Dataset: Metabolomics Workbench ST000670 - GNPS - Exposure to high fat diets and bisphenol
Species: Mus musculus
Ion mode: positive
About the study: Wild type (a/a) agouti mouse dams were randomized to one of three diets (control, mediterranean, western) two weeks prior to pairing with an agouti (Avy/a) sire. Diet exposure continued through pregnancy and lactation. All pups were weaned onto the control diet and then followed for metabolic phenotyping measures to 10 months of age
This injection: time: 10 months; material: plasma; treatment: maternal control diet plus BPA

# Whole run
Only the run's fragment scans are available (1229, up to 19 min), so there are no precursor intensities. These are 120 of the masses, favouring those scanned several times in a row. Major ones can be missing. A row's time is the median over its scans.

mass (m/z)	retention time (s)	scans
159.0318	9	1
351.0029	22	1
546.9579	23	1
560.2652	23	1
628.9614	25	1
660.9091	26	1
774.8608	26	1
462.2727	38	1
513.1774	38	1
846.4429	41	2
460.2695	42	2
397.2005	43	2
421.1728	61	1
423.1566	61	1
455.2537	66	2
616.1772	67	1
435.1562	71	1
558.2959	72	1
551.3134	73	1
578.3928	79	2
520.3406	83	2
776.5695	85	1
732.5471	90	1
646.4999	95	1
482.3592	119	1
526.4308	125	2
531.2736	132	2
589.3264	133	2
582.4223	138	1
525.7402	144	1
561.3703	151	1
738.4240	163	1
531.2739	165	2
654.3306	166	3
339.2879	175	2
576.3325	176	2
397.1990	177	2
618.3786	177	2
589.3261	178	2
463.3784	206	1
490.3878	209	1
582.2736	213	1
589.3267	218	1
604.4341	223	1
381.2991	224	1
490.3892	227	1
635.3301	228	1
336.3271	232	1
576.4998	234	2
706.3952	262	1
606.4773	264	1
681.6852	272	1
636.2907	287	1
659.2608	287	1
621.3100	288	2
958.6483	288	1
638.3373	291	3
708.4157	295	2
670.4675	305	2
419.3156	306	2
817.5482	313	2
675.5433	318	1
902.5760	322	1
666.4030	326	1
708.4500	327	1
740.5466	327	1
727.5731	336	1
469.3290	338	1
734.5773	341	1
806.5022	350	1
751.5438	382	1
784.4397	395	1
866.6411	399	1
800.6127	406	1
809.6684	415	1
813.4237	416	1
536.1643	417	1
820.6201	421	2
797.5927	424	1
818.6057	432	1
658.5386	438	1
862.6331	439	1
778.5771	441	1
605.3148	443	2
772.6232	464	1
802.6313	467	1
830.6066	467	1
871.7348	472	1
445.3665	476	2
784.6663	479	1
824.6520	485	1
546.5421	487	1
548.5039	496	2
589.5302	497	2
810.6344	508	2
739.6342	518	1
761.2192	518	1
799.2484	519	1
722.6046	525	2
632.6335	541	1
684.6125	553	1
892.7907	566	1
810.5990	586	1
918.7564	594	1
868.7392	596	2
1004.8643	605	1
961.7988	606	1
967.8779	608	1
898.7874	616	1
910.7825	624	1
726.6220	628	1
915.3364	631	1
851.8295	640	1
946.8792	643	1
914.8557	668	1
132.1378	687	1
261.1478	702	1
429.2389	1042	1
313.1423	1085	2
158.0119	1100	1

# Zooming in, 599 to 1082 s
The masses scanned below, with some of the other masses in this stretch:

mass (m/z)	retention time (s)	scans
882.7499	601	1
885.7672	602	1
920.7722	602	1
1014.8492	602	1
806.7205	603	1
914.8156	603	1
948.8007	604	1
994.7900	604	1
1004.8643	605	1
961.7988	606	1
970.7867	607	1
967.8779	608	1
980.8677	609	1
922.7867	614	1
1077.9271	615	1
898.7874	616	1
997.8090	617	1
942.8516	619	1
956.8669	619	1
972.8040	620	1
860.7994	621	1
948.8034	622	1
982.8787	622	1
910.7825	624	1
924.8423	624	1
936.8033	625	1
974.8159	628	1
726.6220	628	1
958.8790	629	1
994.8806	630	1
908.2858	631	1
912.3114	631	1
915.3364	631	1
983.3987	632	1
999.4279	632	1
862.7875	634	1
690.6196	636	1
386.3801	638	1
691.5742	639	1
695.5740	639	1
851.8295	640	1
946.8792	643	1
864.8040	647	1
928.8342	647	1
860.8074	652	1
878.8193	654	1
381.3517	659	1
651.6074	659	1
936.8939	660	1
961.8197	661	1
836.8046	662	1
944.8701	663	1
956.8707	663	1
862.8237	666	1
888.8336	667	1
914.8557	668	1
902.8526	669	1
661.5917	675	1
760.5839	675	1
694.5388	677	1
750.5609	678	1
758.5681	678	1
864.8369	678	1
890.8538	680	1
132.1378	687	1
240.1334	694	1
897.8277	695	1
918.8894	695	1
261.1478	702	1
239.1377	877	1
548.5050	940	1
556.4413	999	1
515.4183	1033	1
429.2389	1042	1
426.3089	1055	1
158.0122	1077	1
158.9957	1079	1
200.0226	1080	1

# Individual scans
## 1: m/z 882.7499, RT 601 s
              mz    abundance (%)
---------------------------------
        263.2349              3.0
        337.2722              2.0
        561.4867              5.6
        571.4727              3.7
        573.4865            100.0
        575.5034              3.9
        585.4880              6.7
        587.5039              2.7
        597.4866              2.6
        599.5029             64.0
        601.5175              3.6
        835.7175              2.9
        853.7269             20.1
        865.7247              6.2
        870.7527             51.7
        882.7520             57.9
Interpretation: Best ion formula, uncertain: C56H100NO6+. Confidence 0.90.
Peak formulas, by exact mass:
- 561.4867 C36H65O4+
- 573.4865 C37H65O4+
- 585.4880 C38H65O4+
- 599.5029 C39H67O4+
- 853.7269 C55H97O6+ loss of CH3N
- 865.7247 C56H97O6+ loss of NH3
- 882.7520 C56H100NO6+ (precursor)

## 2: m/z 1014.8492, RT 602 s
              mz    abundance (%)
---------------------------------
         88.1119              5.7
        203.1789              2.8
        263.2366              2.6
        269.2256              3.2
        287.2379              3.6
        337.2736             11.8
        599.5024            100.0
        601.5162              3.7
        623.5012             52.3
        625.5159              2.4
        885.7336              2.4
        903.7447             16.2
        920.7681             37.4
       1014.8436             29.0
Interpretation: Best ion formula, uncertain: C66H112NO6+. Confidence 0.78.
Peak formulas, by exact mass:
- 337.2736 C21H37O3+
- 599.5024 C39H67O4+
- 623.5012 C41H67O4+
- 903.7447 C59H99O6+
- 920.7681 C59H102NO6+ loss of C7H10
- 1014.8436 C66H112NO6+ (precursor)

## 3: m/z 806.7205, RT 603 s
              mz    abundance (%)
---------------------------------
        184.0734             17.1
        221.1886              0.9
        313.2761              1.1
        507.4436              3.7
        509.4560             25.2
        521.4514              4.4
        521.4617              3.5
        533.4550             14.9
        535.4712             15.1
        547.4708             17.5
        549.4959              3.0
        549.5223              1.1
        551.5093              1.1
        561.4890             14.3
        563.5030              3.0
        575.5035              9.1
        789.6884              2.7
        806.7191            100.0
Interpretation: triacylglycerol; TG 47:2; C50H92O6; [M+NH4]+.
Peak formulas, by exact mass:
- 507.4436 C32H59O4+
- 509.4560 C32H61O4+
- 533.4550 C34H61O4+
- 535.4712 C34H63O4+
- 547.4708 C35H63O4+
- 549.5223 C36H69O3+
- 561.4890 C36H65O4+
- 563.5030 C36H67O4+
- 575.5035 C37H67O4+
- 806.7191 C50H96NO6+ (precursor)

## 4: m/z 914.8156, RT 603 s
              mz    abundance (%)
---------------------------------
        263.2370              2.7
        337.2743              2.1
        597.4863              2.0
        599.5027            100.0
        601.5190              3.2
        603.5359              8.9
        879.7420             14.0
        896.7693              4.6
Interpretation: Likely formula C58H104O6 ([M+NH4]+, ion C58H108NO6+). Confidence 0.94.
Peak formulas, by exact mass:
- 599.5027 C39H67O4+
- 603.5359 C39H71O4+

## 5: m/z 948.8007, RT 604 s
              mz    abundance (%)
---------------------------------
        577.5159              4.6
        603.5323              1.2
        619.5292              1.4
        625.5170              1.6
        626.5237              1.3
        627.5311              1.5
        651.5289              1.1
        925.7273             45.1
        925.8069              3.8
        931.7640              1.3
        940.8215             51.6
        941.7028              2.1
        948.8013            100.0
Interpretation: Best ion formula, uncertain: C61H106NO6+.

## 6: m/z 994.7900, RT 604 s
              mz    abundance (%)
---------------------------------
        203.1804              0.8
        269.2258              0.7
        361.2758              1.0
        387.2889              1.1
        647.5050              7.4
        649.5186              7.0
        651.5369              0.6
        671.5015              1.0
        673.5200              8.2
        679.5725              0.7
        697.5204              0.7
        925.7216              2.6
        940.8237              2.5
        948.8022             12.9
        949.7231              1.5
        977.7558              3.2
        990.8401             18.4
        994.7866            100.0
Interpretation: triacylglycerol; TG 62:13; C65H100O6; [M+NH4]+. Only the total of carbons and double bonds is known.
Peak formulas, by exact mass:
- 203.1804 C15H23+
- 387.2889 C25H39O3+
- 647.5050 C43H67O4+
- 649.5186 C43H69O4+
- 671.5015 C45H67O4+
- 673.5200 C45H69O4+
- 949.7231 C63H97O6+ loss of C2H7N
- 977.7558 C65H101O6+ loss of NH3
- 994.7866 C65H104NO6+ (precursor)

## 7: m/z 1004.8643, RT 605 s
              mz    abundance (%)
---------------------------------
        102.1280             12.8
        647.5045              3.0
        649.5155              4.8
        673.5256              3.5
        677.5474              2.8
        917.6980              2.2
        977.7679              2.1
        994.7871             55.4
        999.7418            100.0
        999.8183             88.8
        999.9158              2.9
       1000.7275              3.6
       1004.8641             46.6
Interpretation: Best ion formula, uncertain: C65H114NO6+. Some main peaks are unassigned, so the spectrum may be mixed.

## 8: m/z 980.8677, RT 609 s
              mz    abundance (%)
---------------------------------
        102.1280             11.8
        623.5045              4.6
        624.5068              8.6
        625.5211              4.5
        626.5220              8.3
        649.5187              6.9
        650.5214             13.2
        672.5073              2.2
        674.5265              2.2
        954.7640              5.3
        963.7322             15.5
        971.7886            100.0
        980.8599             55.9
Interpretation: Best ion formula, uncertain: C63H114NO6+. Some main peaks are unassigned, so the spectrum may be mixed.

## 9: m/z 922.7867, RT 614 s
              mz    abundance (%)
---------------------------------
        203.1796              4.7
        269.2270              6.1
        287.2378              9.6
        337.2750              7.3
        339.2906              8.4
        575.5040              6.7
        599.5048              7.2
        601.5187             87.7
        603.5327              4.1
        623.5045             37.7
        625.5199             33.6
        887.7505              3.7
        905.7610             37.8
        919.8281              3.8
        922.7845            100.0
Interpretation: [M+NH4]+ of TG 56:7, C59H100O6 (rule-based lipid annotation).
Peak formulas, by exact mass:
- 203.1796 C15H23+
- 269.2270 C20H29+
- 287.2378 C20H31O+
- 337.2750 C21H37O3+
- 339.2906 C21H39O3+
- 575.5040 C37H67O4+
- 599.5048 C39H67O4+
- 601.5187 C39H69O4+
- 603.5327 C39H71O4+
- 623.5045 C41H67O4+
- 625.5199 C41H69O4+
- 887.7505 C59H99O5+ loss of H2O + NH3
- 905.7610 C59H101O6+ loss of NH3
- 922.7845 C59H104NO6+ (precursor)

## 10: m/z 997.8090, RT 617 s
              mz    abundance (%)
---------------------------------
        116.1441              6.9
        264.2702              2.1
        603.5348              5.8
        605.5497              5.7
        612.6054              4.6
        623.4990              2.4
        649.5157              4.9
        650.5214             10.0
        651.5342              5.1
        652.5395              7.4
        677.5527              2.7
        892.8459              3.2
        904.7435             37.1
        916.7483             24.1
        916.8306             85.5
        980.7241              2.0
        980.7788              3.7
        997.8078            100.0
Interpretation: Best ion formula, uncertain: C65H106NO6+. The selected precursor is its M+1 isotope peak.

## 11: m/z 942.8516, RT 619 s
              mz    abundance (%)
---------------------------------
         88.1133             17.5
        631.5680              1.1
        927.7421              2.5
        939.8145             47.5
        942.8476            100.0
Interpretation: Best ion formula, uncertain: C60H112NO6+.

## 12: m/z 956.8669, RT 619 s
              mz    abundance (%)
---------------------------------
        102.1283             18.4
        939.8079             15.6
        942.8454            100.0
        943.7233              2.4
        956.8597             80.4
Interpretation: Best ion formula, uncertain: C61H114NO6+. This scan alone may not settle the call. Confidence 0.79.
Peak formulas, by exact mass:
- 942.8454 C60H112NO6+ loss of CH2
- 956.8597 C61H114NO6+ (precursor)

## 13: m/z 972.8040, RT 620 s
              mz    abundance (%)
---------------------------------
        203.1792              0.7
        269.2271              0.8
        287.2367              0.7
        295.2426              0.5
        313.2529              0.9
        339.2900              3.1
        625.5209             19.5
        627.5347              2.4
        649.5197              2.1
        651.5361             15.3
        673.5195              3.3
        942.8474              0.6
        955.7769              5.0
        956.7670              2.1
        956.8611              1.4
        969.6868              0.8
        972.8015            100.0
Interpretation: triacylglycerol; TG 60:10; C63H102O6; [M+NH4]+.
Peak formulas, by exact mass:
- 313.2529 C22H33O+
- 339.2900 C21H39O3+
- 625.5209 C41H69O4+
- 627.5347 C41H71O4+
- 649.5197 C43H69O4+
- 651.5361 C43H71O4+
- 673.5195 C45H69O4+
- 955.7769 C63H103O6+ loss of NH3
- 956.7670 C62H102NO6+ loss of CH4
- 972.8015 C63H106NO6+ (precursor)

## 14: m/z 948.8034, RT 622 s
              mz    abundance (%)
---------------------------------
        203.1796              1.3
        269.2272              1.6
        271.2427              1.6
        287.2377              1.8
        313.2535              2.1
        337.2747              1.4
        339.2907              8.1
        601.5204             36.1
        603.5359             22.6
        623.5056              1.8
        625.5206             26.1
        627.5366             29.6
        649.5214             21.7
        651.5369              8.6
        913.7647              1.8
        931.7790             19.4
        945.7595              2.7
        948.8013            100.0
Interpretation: Lipid: TG 58:8 (C61H102O6, [M+NH4]+).
Peak formulas, by exact mass:
- 269.2272 C20H29+
- 271.2427 C20H31+
- 287.2377 C20H31O+
- 313.2535 C22H33O+
- 339.2907 C21H39O3+
- 601.5204 C39H69O4+
- 603.5359 C39H71O4+
- 623.5056 C41H67O4+
- 625.5206 C41H69O4+
- 627.5366 C41H71O4+
- 649.5214 C43H69O4+
- 651.5369 C43H71O4+
- 913.7647 C61H101O5+ loss of H2O + NH3
- 931.7790 C61H103O6+ loss of NH3
- 948.8013 C61H106NO6+ (precursor)

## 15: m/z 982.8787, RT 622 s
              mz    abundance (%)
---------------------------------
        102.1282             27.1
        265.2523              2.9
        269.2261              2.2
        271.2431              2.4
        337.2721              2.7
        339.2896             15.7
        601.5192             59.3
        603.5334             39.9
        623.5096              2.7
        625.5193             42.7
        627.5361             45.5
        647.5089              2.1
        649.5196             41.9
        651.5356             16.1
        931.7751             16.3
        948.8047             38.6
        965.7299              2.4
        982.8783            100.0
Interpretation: The ion is C63H116NO6+. Confidence 0.93. Class: Glycerolipids.
Peak formulas, by exact mass:
- 265.2523 C18H33O+
- 271.2431 C20H31+
- 337.2721 C21H37O3+
- 339.2896 C21H39O3+
- 601.5192 C39H69O4+
- 603.5334 C39H71O4+
- 625.5193 C41H69O4+
- 627.5361 C41H71O4+
- 982.8783 C63H116NO6+ (precursor)

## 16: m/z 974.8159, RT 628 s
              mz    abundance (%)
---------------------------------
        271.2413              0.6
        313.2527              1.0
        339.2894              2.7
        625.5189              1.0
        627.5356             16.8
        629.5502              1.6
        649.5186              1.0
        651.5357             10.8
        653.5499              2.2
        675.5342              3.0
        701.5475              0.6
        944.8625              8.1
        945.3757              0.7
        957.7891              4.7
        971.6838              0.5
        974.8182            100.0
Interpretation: triacylglycerol; TG 60:9; C63H104O6; [M+NH4]+.
Peak formulas, by exact mass:
- 313.2527 C22H33O+
- 339.2894 C21H39O3+
- 625.5189 C41H69O4+
- 627.5356 C41H71O4+
- 629.5502 C41H73O4+
- 649.5186 C43H69O4+
- 651.5357 C43H71O4+
- 653.5499 C43H73O4+
- 675.5342 C45H71O4+
- 957.7891 C63H105O6+ loss of NH3
- 974.8182 C63H108NO6+ (precursor)

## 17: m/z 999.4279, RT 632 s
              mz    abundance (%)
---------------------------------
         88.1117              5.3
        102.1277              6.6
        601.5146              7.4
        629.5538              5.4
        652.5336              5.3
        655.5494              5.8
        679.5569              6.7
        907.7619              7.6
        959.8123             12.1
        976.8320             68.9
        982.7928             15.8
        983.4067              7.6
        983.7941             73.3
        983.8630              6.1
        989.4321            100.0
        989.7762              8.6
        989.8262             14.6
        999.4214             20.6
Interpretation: Low-mass fragments fit 102.1277 C6H16N+, 88.1117 C5H14N+.

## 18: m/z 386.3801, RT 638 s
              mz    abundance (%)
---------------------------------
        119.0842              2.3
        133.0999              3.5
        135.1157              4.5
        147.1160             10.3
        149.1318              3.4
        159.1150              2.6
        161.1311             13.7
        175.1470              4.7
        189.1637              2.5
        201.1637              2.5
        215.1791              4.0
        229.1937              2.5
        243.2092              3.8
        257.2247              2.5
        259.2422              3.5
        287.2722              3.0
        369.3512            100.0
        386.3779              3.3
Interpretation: The ion is C27H48N+. Confidence 1.00.
Peak formulas, by exact mass:
- 147.1160 C11H15+
- 215.1791 C16H23+
- 369.3512 C27H45+ loss of NH3
- 386.3779 C27H48N+ (precursor)

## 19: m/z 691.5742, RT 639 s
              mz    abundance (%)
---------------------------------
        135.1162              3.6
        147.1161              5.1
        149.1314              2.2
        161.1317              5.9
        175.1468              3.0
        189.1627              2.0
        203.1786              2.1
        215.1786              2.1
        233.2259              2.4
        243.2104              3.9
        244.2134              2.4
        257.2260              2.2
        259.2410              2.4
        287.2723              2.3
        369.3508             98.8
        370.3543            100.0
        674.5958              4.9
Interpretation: Low-mass fragments fit 161.1317 C12H17+, 147.1161 C11H15+. Formula candidates: C38H80N2O6P+, score 0.32.

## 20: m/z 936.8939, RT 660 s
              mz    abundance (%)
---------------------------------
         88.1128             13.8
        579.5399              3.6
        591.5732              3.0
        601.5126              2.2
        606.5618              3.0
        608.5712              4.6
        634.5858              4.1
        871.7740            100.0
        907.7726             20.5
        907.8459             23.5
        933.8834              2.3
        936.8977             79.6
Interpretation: Best ion formula, uncertain: C59H118NO6+. This scan alone may not settle the call.

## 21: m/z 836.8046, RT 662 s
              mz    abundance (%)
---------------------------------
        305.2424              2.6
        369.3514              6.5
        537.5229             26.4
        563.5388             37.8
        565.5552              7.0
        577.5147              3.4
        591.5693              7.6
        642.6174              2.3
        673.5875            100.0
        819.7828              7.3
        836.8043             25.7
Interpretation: The ion is C53H106NO5+.

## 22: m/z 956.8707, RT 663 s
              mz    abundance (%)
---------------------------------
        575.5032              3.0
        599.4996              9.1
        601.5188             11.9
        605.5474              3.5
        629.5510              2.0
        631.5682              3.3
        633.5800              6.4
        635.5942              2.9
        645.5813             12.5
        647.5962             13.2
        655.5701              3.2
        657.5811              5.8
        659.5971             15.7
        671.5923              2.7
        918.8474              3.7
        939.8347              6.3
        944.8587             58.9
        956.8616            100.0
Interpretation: Best ion formula, uncertain: C61H114NO6+. This scan alone may not settle the call. Confidence 0.63.
Peak formulas, by exact mass:
- 575.5032 C37H67O4+
- 599.4996 C39H67O4+
- 601.5188 C39H69O4+
- 605.5474 C39H73O4+
- 631.5682 C41H75O4+
- 633.5800 C41H77O4+
- 635.5942 C41H79O4+
- 645.5813 C42H77O4+
- 647.5962 C42H79O4+
- 657.5811 C43H77O4+
- 659.5971 C43H79O4+
- 918.8474 C58H112NO6+ loss of C3H2
- 939.8347 C61H111O6+ loss of NH3
- 956.8616 C61H114NO6+ (precursor)

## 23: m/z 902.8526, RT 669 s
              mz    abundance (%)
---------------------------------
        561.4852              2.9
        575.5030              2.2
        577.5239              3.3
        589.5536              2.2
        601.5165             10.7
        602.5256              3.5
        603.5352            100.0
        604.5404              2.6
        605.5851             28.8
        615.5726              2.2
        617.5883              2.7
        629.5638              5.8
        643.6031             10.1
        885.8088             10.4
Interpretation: Likely formula C58H108O5 ([M+NH4]+, ion C58H112NO5+). Confidence 0.86.
Peak formulas, by exact mass:
- 603.5352 C39H71O4+
- 605.5851 C40H77O3+
- 643.6031 C43H79O3+

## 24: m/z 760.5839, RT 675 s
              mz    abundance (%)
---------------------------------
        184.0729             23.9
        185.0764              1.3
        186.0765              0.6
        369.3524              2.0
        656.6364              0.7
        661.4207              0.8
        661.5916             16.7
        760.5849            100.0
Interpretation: PC 34:1, C42H82NO8P, [M+H]+; phosphatidylcholine by its class-specific fragments. Sum composition; the individual chains are not resolved.
Peak formulas, by exact mass:
- 184.0729 C5H15NO4P+
- 369.3524 C27H45+
- 661.5916 C39H82O5P+ loss of C3HNO3
- 760.5849 C42H83NO8P+ (precursor)

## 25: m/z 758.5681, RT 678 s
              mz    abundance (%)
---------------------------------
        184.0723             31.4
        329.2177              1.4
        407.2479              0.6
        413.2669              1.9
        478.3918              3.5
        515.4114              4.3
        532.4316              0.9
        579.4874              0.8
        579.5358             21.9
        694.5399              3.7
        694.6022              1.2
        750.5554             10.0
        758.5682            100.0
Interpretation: Level 3: PC 34:2 | C42H80NO8P | [M+H]+.
Peak formulas, by exact mass:
- 184.0723 C5H15NO4P+
- 579.5358 C37H71O4+
- 694.5399 C37H77NO8P+ loss of C5H4
- 758.5682 C42H81NO8P+ (precursor)

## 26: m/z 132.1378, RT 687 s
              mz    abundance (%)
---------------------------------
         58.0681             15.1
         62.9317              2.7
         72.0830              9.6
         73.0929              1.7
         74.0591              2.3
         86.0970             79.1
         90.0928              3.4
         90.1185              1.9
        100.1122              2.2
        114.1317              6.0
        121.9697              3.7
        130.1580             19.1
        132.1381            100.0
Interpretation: Best ion formula, uncertain: C7H18NO+. This spectrum alone may not be enough to confirm it. Confidence 0.75.
Peak formulas, by exact mass:
- 86.0970 C5H12N+ loss of C2H6O
- 132.1381 C7H18NO+ (precursor)

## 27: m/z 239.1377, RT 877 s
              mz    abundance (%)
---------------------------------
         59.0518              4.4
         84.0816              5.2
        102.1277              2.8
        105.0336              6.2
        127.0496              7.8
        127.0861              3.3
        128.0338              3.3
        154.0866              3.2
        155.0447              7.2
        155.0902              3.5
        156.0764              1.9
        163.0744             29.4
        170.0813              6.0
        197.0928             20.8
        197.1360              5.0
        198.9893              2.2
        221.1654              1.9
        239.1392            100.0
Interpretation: Low-mass fragments fit 155.0447 C6H7N2O3+, 154.0866 C8H12NO2+, 128.0338 C5H6NO3+, 127.0496 C5H7N2O2+, 102.1277 C6H16N+, 84.0816 C5H10N+.

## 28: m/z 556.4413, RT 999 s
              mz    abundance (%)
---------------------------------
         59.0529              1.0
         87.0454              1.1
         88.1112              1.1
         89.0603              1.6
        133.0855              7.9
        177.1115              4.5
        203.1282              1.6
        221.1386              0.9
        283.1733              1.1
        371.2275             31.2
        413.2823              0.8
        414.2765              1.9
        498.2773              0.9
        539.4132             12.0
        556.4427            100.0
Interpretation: [M+NH4]+ of C28H58O9; a weak lead is Octaethylene glycol monododecyl ether, CCCCCCCCCCCCOCCOCCOCCOCCOCCOCCOCCOCCO or something close to it. Confidence 0.51.
Possible structures for C28H58O9 [M+NH4]+ (probability):
- Octaethylene glycol monododecyl ether, CCCCCCCCCCCCOCCOCCOCCOCCOCCOCCOCCOCCO: 0.41
- none of these: 0.59
Peak formulas, by exact mass:
- 89.0603 C4H9O2+
- 133.0855 C6H13O3+
- 177.1115 C8H17O4+
- 203.1282 C10H19O4+
- 371.2275 C16H35O9+
- 539.4132 C28H59O9+ loss of NH3
- 556.4427 C28H62NO9+ (precursor)

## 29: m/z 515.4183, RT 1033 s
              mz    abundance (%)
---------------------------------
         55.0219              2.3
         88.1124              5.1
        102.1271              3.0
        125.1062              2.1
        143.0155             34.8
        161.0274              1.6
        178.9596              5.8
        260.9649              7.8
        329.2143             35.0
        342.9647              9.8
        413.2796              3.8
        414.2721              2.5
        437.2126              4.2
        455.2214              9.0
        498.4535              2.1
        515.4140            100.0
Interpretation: Low-mass fragments fit 102.1271 C6H16N+, 88.1124 C5H14N+.

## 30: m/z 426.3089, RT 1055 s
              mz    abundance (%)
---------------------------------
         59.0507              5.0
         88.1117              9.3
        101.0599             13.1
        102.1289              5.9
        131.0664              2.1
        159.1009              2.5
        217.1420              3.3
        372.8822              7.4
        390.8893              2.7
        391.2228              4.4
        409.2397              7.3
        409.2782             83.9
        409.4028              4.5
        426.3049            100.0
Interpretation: Low-mass fragments fit 101.0599 C5H9O2+, 88.1117 C5H14N+.

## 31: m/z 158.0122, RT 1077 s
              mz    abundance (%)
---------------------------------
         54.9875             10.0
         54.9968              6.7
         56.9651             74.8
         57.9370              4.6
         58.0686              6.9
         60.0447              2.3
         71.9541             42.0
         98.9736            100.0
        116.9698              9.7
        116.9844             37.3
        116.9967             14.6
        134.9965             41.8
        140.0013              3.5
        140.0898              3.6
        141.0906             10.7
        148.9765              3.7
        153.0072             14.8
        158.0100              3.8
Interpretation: Likely inorganic or metal-containing ion. Confidence 0.80.

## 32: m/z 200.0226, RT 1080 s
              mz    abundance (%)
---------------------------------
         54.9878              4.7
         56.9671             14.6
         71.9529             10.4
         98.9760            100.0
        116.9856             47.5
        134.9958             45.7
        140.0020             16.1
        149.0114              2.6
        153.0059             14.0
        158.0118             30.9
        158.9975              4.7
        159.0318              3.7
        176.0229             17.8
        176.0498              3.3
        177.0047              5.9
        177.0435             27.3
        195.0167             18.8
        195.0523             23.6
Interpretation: Reads as calcium adduct ion (CaC6H10NO4+). Confidence 0.80.

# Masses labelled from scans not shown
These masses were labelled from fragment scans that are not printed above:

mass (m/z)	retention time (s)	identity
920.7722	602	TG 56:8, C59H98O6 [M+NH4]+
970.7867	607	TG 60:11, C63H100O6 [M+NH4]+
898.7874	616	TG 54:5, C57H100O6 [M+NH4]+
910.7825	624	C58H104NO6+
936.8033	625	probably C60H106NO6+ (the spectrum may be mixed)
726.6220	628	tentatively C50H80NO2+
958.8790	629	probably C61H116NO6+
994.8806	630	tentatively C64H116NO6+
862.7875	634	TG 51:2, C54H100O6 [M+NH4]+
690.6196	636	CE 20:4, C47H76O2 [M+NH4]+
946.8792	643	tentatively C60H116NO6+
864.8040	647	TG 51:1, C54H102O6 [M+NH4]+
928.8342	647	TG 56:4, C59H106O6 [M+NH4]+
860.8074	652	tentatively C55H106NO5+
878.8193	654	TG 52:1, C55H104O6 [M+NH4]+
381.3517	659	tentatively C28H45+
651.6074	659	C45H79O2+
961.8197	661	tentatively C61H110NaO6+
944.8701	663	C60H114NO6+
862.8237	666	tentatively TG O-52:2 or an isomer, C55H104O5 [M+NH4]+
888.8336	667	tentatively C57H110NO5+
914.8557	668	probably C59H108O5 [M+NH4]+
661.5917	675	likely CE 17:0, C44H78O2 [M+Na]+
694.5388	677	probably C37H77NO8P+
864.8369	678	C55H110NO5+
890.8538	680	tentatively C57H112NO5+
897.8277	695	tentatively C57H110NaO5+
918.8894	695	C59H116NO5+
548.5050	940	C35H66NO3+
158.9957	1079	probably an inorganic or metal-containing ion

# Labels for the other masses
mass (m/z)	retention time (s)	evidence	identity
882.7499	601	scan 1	tentatively C56H100NO6+
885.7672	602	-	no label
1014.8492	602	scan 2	tentatively C66H112NO6+
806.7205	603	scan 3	TG 47:2, C50H92O6 [M+NH4]+
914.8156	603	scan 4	probably C58H104O6 [M+NH4]+
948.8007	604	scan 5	tentatively C61H106NO6+
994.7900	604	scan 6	TG 62:13, C65H100O6 [M+NH4]+
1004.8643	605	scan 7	tentatively C65H114NO6+ (the spectrum may be mixed)
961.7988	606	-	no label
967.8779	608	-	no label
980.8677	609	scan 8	tentatively C63H114NO6+ (the spectrum may be mixed)
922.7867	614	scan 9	TG 56:7, C59H100O6 [M+NH4]+
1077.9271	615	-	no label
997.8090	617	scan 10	perhaps an isotope peak of C65H106NO6+
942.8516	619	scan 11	tentatively C60H112NO6+
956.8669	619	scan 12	tentatively C61H114NO6+
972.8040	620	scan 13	TG 60:10, C63H102O6 [M+NH4]+
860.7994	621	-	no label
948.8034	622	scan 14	TG 58:8, C61H102O6 [M+NH4]+
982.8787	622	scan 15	C63H116NO6+
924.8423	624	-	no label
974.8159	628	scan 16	TG 60:9, C63H104O6 [M+NH4]+
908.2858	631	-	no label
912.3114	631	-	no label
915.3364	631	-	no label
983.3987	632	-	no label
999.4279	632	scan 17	no label
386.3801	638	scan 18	C27H48N+
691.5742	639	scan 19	no label
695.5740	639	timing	probably [M+Na]+ of the molecule that gives 690.6196 (CE 20:4)
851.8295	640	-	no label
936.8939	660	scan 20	tentatively C59H118NO6+
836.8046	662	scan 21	probably C53H106NO5+
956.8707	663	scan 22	tentatively C61H114NO6+
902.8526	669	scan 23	probably C58H108O5 [M+NH4]+
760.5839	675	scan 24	PC 34:1, C42H82NO8P [M+H]+
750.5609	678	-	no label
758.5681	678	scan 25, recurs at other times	PC 34:2, C42H80NO8P [M+H]+ (perhaps background, or a peak's tail)
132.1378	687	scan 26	tentatively C7H18NO+
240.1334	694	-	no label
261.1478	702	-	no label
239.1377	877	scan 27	no label
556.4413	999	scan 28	tentatively Octaethylene glycol monododecyl ether or an isomer, C28H58O9 [M+NH4]+, usually a lab contaminant
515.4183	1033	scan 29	no label
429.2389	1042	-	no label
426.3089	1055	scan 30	no label
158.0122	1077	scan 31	probably an inorganic or metal-containing ion
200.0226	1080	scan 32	probably a calcium adduct ion

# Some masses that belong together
- At 636 s, 2 masses probably come from one molecule, CE 20:4 (C47H76O2): 690.6196 [M+NH4]+ and 695.5740 [M+Na]+.